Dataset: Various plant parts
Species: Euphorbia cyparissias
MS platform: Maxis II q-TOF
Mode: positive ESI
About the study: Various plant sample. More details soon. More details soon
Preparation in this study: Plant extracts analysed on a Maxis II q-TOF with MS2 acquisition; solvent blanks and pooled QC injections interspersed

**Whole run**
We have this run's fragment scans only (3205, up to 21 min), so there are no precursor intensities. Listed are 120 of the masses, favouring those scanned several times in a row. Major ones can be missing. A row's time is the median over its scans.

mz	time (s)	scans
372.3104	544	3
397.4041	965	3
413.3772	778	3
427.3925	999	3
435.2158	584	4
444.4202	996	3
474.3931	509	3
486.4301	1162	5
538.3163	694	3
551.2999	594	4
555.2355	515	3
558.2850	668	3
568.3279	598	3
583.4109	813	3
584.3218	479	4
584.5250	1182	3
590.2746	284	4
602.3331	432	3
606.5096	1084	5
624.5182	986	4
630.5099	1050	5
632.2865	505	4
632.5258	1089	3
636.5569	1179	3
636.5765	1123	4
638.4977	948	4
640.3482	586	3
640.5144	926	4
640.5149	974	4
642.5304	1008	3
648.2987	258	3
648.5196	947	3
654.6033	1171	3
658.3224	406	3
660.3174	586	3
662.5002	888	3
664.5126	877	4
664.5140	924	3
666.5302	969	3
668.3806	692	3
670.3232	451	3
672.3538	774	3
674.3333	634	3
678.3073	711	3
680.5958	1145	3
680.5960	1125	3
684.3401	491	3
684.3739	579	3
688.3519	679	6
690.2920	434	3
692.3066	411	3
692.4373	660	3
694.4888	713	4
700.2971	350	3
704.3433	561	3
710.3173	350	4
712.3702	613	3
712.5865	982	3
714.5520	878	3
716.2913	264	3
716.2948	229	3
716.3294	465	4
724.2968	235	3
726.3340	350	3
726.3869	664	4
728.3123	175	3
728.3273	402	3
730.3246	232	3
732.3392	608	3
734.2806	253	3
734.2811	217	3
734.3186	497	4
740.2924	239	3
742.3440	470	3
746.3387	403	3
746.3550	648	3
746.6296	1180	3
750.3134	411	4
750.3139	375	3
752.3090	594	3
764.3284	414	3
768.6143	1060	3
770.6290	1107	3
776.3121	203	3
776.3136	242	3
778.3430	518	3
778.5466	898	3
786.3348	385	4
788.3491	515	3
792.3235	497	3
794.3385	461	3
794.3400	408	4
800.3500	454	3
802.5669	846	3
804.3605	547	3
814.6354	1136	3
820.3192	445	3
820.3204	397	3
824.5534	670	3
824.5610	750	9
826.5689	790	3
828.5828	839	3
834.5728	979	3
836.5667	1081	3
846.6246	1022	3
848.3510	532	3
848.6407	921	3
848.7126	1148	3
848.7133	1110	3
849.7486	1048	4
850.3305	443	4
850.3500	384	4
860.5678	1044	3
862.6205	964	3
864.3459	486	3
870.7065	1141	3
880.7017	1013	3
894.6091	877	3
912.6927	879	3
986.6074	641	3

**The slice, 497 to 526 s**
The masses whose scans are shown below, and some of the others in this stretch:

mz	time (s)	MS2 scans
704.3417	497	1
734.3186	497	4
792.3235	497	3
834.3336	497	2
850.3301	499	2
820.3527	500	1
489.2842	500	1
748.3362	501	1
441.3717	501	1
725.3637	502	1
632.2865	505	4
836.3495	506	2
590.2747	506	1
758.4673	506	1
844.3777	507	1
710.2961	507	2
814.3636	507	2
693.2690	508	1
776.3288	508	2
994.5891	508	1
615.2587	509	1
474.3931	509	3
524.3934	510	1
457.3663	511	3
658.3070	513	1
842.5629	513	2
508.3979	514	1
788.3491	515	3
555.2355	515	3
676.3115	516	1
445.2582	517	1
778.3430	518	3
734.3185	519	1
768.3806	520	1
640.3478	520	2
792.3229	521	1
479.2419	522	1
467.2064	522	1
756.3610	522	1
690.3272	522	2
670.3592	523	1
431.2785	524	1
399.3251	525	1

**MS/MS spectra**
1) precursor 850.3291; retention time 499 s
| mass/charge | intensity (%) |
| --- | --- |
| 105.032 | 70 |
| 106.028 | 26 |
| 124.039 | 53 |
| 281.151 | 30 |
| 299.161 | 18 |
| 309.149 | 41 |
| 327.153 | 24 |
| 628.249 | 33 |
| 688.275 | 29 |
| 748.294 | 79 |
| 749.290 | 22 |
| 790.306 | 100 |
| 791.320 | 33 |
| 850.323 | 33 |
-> C44H52NO16+; most likely C44H51NO16 as [M+H]+. No structure assigned. Estimated probability 0.75.
Peaks: 106.028 C6H4NO+; 124.039 C6H6NO2+; 281.151 C19H21O2+; 309.149 C20H21O3+; 688.275 C38H42NO11+; 748.294 C40H46NO13+; 749.290 C36H47NO16+•; 790.306 C42H48NO14+ (loss of C2H4O2); 791.320 C42H49NO14+•; 850.323 precursor

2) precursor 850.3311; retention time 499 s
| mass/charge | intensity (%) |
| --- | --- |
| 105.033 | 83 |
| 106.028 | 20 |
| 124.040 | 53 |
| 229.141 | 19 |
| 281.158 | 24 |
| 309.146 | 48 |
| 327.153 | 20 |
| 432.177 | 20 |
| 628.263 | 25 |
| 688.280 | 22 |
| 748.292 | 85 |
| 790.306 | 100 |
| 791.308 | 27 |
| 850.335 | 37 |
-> C44H52NO16+; most likely C44H51NO16 as [M+H]+. No structure assigned. This scan alone may not settle the call. Estimated probability 0.73.
Peaks: 105.033 C7H5O+; 106.028 C6H4NO+; 124.040 C6H6NO2+; 281.158 C12H25O7+; 309.146 C20H21O3+; 432.177 C33H22N+; 628.263 C29H42NO14+; 748.292 C40H46NO13+; 790.306 C42H48NO14+ (loss of C2H4O2); 850.335 precursor

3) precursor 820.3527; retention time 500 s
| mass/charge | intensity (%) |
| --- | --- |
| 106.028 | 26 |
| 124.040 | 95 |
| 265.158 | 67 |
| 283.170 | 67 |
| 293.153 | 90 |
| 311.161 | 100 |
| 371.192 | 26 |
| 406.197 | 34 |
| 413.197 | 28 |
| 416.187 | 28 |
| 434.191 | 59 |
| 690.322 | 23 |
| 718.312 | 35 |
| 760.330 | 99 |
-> Best ion formula, uncertain: C44H54NO14+. Estimated probability 0.66.
Peaks: 106.028 C6H4NO+; 124.040 C6H6NO2+; 265.158 C19H21O+; 283.170 C19H23O2+; 293.153 C20H21O2+; 371.192 C15H31O10+; 406.197 C22H30O7+•; 413.197 C24H29O6+; 416.187 C26H26NO4+; 434.191 C33H24N+; 690.322 C39H48NO10+; 718.312 C36H48NO14+; 760.330 C42H50NO12+ (loss of C2H4O2)

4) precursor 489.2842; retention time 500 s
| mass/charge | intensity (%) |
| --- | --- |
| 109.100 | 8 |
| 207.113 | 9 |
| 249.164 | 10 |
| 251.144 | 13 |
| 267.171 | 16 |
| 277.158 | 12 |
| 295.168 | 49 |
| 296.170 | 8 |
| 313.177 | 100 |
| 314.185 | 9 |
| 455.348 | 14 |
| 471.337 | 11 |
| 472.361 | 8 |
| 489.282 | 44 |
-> Composition C28H41O7+; not identified further. Estimated probability 0.91.
Peaks: 109.100 C8H13+; 249.164 C19H21+; 251.144 C18H19O+; 295.168 C20H23O2+; 313.177 C20H25O3+; 489.282 precursor

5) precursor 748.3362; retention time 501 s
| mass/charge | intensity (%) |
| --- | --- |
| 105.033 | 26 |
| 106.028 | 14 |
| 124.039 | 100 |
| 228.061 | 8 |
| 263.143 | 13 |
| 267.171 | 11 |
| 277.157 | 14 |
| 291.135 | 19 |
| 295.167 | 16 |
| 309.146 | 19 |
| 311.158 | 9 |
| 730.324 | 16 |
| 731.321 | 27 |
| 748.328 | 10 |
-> Losses from the precursor: H2O to 730.324. Formula: undetermined. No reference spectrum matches.

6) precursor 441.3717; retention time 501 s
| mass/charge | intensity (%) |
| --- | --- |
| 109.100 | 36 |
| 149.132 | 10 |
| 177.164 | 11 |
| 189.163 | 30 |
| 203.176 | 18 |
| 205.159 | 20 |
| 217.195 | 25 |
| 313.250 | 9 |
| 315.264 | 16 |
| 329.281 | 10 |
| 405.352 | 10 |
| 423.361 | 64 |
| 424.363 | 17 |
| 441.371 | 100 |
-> Composition C30H49O2+; not identified further. Estimated probability 1.00.
Peaks: 109.100 C8H13+; 149.132 C11H17+; 177.164 C13H21+; 189.163 C14H21+; 205.159 C14H21O+; 217.195 C16H25+; 405.352 C30H45+ (loss of 2 H2O); 423.361 C30H47O+ (loss of H2O); 441.371 precursor

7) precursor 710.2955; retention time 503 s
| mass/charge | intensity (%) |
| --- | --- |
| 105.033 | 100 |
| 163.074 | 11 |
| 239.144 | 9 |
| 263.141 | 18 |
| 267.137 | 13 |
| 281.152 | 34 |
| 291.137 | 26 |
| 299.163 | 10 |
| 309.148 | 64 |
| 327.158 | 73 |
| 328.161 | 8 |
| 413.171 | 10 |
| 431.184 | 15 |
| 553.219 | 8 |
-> [M+NH4]+ of C41H40O10; a weak lead is CC1=CC23C(=O)C(C=C(CO)C(O)C2(O)C1OC(=O)c1ccccc1)C1C(C)(COC(=O)c2ccccc2)C1(OC(=O)c1ccccc1)CC3C or something close to it. Estimated probability 0.50. Class: Prenol lipids.
Peaks: 105.033 C7H5O+; 163.074 C10H11O2+; 239.144 C17H19O+; 263.141 C19H19O+; 267.137 C18H19O2+; 281.152 C19H21O2+; 291.137 C20H19O2+; 299.163 C19H23O3+; 309.148 C20H21O3+; 327.158 C20H23O4+; 431.184 C27H27O5+; 553.219 C34H33O7+

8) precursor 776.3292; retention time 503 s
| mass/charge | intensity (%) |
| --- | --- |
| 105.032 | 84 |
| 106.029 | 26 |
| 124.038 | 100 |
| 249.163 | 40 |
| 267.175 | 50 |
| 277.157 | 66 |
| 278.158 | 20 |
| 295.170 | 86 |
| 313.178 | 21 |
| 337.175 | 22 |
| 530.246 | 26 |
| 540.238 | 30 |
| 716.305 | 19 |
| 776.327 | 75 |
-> Best ion formula, uncertain: C42H50NO13+. Estimated probability 0.51.
Peaks: 105.032 C7H5O+; 106.029 C6H4NO+; 124.038 C6H6NO2+; 249.163 C19H21+; 267.175 C19H23O+; 277.157 C20H21O+; 295.170 C20H23O2+; 313.178 C20H25O3+; 530.246 C36H34O4+•; 540.238 C33H34NO6+; 716.305 C40H46NO11+ (loss of C2H4O2); 776.327 precursor

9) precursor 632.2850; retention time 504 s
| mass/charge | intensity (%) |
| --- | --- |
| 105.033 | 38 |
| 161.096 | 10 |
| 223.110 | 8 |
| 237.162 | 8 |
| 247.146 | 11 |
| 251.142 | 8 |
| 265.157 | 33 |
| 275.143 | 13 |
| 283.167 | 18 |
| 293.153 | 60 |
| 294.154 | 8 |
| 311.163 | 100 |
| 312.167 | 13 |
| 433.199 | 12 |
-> C36H42NO9+; most likely C36H38O9 as [M+NH4]+. No structure assigned. Estimated probability 0.99.
Peaks: 105.033 C7H5O+; 161.096 C11H13O+; 223.110 C16H15O+; 237.162 C18H21+; 251.142 C18H19O+; 265.157 C19H21O+; 275.143 C20H19O+; 293.153 C20H21O2+; 311.163 C20H23O3+; 433.199 C27H29O5+

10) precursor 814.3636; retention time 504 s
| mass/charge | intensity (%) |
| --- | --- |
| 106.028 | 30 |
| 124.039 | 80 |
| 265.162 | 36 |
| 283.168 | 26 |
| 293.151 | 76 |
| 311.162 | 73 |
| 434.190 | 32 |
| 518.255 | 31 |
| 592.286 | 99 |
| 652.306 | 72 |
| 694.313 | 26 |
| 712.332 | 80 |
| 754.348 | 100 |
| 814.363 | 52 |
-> Best ion formula, uncertain: C42H56NO15+. Estimated probability 0.51.
Peaks: 106.028 C6H4NO+; 124.039 C6H6NO2+; 283.168 C19H23O2+; 518.255 C31H36NO6+; 712.332 C38H50NO12+; 754.348 C40H52NO13+ (loss of C2H4O2); 814.363 precursor

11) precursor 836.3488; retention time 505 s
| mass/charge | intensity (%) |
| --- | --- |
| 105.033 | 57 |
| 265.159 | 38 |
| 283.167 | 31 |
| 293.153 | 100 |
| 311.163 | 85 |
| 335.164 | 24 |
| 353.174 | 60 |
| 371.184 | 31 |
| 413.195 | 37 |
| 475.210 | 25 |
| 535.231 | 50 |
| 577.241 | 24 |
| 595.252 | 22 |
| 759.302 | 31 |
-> C44H54NO15+; most likely C44H50O15 as [M+NH4]+. No structure assigned. Estimated probability 0.96.
Peaks: 105.033 C7H5O+; 265.159 C19H21O+; 293.153 C20H21O2+; 311.163 C20H23O3+; 335.164 C22H23O3+; 353.174 C22H25O4+; 371.184 C22H27O5+; 413.195 C24H29O6+; 475.210 C29H31O6+; 535.231 C31H35O8+; 577.241 C33H37O9+; 595.252 C33H39O10+; 759.302 C42H47O13+ (loss of C2H7NO2)

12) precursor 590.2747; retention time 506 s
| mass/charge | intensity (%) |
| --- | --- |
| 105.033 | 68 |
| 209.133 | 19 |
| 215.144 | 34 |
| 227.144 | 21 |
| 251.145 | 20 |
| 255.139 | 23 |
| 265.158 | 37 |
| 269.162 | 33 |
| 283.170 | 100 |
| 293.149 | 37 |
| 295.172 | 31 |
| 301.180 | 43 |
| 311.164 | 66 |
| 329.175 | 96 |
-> Best ion formula, uncertain: C34H40NO8+. Estimated probability 0.58.
Peaks: 105.033 C7H5O+; 209.133 C16H17+; 215.144 C15H19O+; 227.144 C16H19O+; 251.145 C18H19O+; 255.139 C17H19O2+; 265.158 C19H21O+; 269.162 C14H23NO4+•; 283.170 C19H23O2+; 301.180 C19H25O3+; 311.164 C20H23O3+; 329.175 C20H25O4+

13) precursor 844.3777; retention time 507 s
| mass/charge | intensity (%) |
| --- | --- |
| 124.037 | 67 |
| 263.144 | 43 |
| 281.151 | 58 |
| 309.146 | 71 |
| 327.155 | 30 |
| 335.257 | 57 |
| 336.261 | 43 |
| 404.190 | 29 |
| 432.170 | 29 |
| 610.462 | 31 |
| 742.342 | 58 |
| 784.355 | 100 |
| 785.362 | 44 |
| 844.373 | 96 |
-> Losses from the precursor: C2H4O2 to 784.355. Formula: undetermined. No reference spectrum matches.

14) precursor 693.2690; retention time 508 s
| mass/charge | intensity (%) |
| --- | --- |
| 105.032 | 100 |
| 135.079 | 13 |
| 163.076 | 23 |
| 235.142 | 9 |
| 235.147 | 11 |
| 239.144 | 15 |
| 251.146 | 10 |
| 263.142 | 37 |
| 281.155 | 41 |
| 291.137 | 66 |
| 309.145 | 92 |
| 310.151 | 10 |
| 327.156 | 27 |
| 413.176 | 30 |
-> Comes out with scan 7, and the two masses fit one molecule, C41H40O10, as [M+NH4]+ there and [M+H]+ here. The ion is then C41H41O10+.
Ranked candidates for C41H40O10 [M+H]+: 0.14 CC1=CC23C(=O)C(C=C(CO)C(O)C2(O)C1OC(=O)c1ccccc1)C1C(C)(COC(=O)c2ccccc2)C1(OC(=O)c1ccccc1)CC3C; 0.86 other
Peaks: 105.032 C7H5O+; 163.076 C10H11O2+; 235.147 C18H19+; 239.144 C17H19O+; 263.142 C19H19O+; 281.155 C19H21O2+; 291.137 C20H19O2+; 413.176 C27H25O4+

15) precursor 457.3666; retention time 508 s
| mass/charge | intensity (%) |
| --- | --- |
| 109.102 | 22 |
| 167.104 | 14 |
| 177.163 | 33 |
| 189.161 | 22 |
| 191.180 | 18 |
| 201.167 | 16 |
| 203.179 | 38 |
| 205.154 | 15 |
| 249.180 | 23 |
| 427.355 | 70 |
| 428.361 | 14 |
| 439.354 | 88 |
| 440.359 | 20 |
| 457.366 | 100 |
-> C30H49O3+; most likely C30H48O3 as [M+H]+. No structure assigned. Estimated probability 0.75. Class: Prenol lipids.
Peaks: 109.102 C8H13+; 177.163 C13H21+; 191.180 C14H23+; 203.179 C15H23+; 427.355 C29H47O2+ (loss of CH2O); 439.354 C30H47O2+ (loss of H2O); 457.366 precursor

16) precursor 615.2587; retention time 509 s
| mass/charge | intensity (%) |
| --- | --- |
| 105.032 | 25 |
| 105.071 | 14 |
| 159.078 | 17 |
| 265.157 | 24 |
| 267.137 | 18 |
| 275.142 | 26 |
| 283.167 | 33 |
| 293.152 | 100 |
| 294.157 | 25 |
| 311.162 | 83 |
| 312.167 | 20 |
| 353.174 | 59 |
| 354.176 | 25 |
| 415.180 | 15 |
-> Comes out with scan 9, and together they fit one molecule, C36H38O9, as [M+NH4]+ there and [M+H]+ here. The ion is then C36H39O9+.
Peaks: 105.032 C7H5O+; 105.071 C8H9+; 265.157 C19H21O+; 267.137 C18H19O2+; 275.142 C20H19O+; 283.167 C19H23O2+; 293.152 C20H21O2+; 353.174 C22H25O4+

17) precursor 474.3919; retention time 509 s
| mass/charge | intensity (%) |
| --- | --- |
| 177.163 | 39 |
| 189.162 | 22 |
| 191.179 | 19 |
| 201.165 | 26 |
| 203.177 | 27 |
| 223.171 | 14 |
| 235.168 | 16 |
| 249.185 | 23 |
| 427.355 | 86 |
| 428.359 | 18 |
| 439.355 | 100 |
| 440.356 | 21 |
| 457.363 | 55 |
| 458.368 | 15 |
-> C30H52NO3+; most likely C30H48O3 as [M+NH4]+. No structure assigned. Estimated probability 0.97.
Peaks: 177.163 C13H21+; 191.179 C14H23+; 201.165 C15H21+; 223.171 C14H23O2+; 235.168 C15H23O2+; 249.185 C16H25O2+; 427.355 C29H47O2+ (loss of CH5NO); 439.355 C30H47O2+ (loss of H2O + NH3)

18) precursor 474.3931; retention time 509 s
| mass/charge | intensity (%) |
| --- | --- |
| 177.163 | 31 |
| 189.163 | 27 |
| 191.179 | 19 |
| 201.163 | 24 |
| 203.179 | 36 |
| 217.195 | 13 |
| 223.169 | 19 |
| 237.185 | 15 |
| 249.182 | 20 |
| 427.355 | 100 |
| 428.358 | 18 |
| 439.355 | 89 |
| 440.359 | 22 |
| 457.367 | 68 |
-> Composition C30H52NO3+; not identified further. Estimated probability 1.00.
Peaks: 177.163 C13H21+; 189.163 C14H21+; 191.179 C14H23+; 201.163 C15H21+; 203.179 C15H23+; 217.195 C16H25+; 223.169 C14H23O2+; 237.185 C15H25O2+; 427.355 C29H47O2+ (loss of CH5NO); 439.355 C30H47O2+ (loss of H2O + NH3); 457.367 C30H49O3+ (loss of NH3)

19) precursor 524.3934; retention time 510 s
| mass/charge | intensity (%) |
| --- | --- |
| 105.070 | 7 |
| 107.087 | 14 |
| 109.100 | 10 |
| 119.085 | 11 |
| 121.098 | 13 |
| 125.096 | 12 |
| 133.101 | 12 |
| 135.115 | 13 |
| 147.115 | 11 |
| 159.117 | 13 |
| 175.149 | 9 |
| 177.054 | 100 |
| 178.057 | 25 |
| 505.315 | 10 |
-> Best ion formula, uncertain: C30H54NO6+. Estimated probability 0.86.
Peaks: 105.070 C8H9+; 107.087 C8H11+; 119.085 C9H11+; 125.096 C8H13O+; 133.101 C10H13+; 159.117 C12H15+; 175.149 C13H19+; 177.054 C10H9O3+

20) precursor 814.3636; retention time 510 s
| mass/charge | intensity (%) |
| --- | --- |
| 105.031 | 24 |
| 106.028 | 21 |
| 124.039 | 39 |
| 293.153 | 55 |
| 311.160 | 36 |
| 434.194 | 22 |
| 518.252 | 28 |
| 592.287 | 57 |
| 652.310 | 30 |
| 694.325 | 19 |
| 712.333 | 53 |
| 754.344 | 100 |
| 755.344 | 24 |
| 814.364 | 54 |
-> Best ion formula, uncertain: C42H56NO15+. Estimated probability 0.51.
Peaks: 106.028 C6H4NO+; 124.039 C6H6NO2+; 293.153 C20H21O2+; 434.194 C26H28NO5+; 518.252 C31H36NO6+; 652.310 C36H46NO10+; 694.325 C38H48NO11+; 712.333 C38H50NO12+; 754.344 C40H52NO13+ (loss of C2H4O2); 814.364 precursor

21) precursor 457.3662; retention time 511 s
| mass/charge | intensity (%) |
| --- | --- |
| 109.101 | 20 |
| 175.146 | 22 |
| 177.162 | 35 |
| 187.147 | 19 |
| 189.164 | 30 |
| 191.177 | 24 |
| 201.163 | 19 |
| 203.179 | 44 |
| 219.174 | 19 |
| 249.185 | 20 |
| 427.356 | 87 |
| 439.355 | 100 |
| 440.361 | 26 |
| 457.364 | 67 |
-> Composition C30H49O3+; not identified further. Estimated probability 1.00.
Peaks: 109.101 C8H13+; 187.147 C14H19+; 189.164 C14H21+; 201.163 C15H21+; 203.179 C15H23+; 219.174 C15H23O+; 249.185 C16H25O2+; 427.356 C29H47O2+ (loss of CH2O); 439.355 C30H47O2+ (loss of H2O); 457.364 precursor

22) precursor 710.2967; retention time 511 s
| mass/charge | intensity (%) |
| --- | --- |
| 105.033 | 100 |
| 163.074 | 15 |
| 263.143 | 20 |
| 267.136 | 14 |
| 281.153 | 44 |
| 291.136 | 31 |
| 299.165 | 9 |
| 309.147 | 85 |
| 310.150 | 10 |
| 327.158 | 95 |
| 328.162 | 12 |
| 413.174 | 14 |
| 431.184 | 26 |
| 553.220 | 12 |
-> [M+NH4]+ of C41H40O10; a weak lead is CC1=CC23C(=O)C(C=C(CO)C(O)C2(O)C1OC(=O)c1ccccc1)C1C(C)(COC(=O)c2ccccc2)C1(OC(=O)c1ccccc1)CC3C or something close to it. Estimated probability 0.50. Class: Prenol lipids.
Peaks: 105.033 C7H5O+; 263.143 C19H19O+; 267.136 C18H19O2+; 281.153 C19H21O2+; 291.136 C20H19O2+; 299.165 C19H23O3+; 309.147 C20H21O3+; 327.158 C20H23O4+; 413.174 C27H25O4+; 431.184 C27H27O5+; 553.220 C34H33O7+

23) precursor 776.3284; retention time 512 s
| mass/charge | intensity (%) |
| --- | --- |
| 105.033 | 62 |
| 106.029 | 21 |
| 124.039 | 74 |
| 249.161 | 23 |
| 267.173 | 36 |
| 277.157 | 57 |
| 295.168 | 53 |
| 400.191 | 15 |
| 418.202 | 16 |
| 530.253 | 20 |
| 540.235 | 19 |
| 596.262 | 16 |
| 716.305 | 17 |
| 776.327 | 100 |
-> Best ion formula, uncertain: C42H50NO13+. Estimated probability 0.51.
Peaks: 105.033 C7H5O+; 106.029 C6H4NO+; 124.039 C6H6NO2+; 267.173 C19H23O+; 277.157 C20H21O+; 295.168 C20H23O2+; 400.191 C26H26NO3+; 418.202 C26H28NO4+; 530.253 C32H36NO6+; 716.305 C40H46NO11+ (loss of C2H4O2); 776.327 precursor

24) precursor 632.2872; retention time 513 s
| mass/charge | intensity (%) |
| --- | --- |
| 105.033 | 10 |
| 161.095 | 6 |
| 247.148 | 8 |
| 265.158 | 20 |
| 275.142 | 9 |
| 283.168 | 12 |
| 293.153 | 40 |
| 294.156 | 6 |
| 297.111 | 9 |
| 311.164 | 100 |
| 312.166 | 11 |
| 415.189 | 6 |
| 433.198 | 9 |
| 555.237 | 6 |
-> C36H42NO9+; most likely C36H38O9 as [M+NH4]+. No structure assigned. Estimated probability 0.99.
Peaks: 105.033 C7H5O+; 161.095 C11H13O+; 247.148 C19H19+; 265.158 C19H21O+; 275.142 C20H19O+; 283.168 C19H23O2+; 293.153 C20H21O2+; 297.111 C18H17O4+; 311.164 C20H23O3+; 415.189 C27H27O4+; 433.198 C27H29O5+; 555.237 C34H35O7+ (loss of C2H7NO2)

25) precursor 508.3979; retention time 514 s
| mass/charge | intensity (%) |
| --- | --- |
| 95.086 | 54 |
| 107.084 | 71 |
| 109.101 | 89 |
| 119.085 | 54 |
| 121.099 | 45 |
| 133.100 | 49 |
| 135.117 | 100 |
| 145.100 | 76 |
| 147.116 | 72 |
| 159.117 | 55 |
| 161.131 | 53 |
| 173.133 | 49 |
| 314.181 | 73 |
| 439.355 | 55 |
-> C30H54NO5+; most likely C30H50O5 as [M+NH4]+. No structure assigned. Estimated probability 0.94.
Peaks: 95.086 C7H11+; 109.101 C8H13+; 119.085 C9H11+; 133.100 C10H13+; 135.117 C10H15+; 145.100 C11H13+; 147.116 C11H15+; 159.117 C12H15+; 173.133 C13H17+

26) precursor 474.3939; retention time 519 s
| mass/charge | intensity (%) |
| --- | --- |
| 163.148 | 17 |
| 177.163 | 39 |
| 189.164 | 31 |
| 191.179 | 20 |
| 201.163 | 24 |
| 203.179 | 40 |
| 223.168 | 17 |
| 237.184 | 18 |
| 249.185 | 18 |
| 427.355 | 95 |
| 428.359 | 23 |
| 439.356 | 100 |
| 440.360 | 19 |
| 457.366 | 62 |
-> Composition C30H52NO3+; not identified further. Estimated probability 1.00.
Peaks: 163.148 C12H19+; 177.163 C13H21+; 189.164 C14H21+; 191.179 C14H23+; 201.163 C15H21+; 203.179 C15H23+; 223.168 C14H23O2+; 237.184 C15H25O2+; 249.185 C16H25O2+; 427.355 C29H47O2+ (loss of CH5NO); 439.356 C30H47O2+ (loss of H2O + NH3); 457.366 C30H49O3+ (loss of NH3)

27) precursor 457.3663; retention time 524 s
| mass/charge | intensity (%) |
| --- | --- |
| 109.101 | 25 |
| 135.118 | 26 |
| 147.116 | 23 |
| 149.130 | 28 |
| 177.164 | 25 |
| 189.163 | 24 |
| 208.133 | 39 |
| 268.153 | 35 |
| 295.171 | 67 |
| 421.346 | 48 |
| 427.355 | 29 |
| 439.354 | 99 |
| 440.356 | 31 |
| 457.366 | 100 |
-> C30H49O3+; most likely C30H48O3 as [M+H]+. No structure assigned. Estimated probability 0.86.
Peaks: 109.101 C8H13+; 135.118 C10H15+; 147.116 C11H15+; 177.164 C13H21+; 189.163 C14H21+; 421.346 C30H45O+ (loss of 2 H2O); 427.355 C29H47O2+ (loss of CH2O); 439.354 C30H47O2+ (loss of H2O); 457.366 precursor

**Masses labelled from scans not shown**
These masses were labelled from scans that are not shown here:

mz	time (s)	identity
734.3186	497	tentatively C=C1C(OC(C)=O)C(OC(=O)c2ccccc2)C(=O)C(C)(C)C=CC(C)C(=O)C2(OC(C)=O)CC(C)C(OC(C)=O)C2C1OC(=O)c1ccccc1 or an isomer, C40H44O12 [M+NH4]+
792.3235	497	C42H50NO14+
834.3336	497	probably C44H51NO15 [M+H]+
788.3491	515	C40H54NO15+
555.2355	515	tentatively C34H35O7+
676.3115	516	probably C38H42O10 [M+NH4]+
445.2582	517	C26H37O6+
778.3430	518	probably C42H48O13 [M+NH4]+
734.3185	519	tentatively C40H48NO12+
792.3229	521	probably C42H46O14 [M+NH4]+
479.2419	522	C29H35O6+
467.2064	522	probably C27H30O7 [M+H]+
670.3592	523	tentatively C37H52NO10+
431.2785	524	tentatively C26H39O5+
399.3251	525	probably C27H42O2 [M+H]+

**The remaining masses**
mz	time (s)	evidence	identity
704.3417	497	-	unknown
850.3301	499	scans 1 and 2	probably C44H51NO16 [M+H]+
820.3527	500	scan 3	tentatively C44H54NO14+
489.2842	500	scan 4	C28H41O7+
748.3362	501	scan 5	unknown
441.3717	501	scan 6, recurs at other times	C30H49O2+ (perhaps background, or a peak's tail)
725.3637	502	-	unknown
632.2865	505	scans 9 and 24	probably C36H38O9 [M+NH4]+
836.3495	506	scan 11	probably C44H50O15 [M+NH4]+
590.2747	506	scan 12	tentatively C34H40NO8+
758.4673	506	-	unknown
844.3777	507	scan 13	unknown
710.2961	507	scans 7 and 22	tentatively CC1=CC23C(=O)C(C=C(CO)C(O)C2(O)C1OC(=O)c1ccccc1)C1C(C)(COC(=O)c2ccccc2)C1(OC(=O)c1ccccc1)CC3C or an isomer, C41H40O10 [M+NH4]+
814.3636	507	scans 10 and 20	tentatively C42H56NO15+
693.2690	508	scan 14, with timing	probably [M+H]+ of the molecule that gives 710.2961 (C41H40O10)
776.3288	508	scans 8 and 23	tentatively C42H50NO13+
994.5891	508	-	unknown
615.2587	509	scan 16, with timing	probably [M+H]+ of the molecule that gives 632.2865 (C36H38O9)
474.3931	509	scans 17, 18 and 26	probably C30H48O3 [M+NH4]+
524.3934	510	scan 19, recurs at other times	tentatively C30H54NO6+ (perhaps background, or a peak's tail)
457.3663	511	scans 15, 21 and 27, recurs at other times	probably C30H48O3 [M+H]+ (perhaps background, or a peak's tail)
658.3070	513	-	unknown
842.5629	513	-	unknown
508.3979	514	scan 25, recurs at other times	probably C30H50O5 [M+NH4]+ (perhaps background, or a peak's tail)
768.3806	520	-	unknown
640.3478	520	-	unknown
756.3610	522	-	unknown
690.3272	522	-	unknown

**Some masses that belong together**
- At 505 s, 2 masses probably come from one molecule, C36H38O9: 632.2865 [M+NH4]+ and 615.2587 [M+H]+.
- At 507 s, 2 masses probably come from one molecule, tentatively CC1=CC23C(=O)C(C=C(CO)C(O)C2(O)C1OC(=O)c1ccccc1)C1C(C)(COC(=O)c2ccccc2)C1(OC(=O)c1ccccc1)CC3C or an isomer (C41H40O10): 710.2961 [M+NH4]+ and 693.2690 [M+H]+.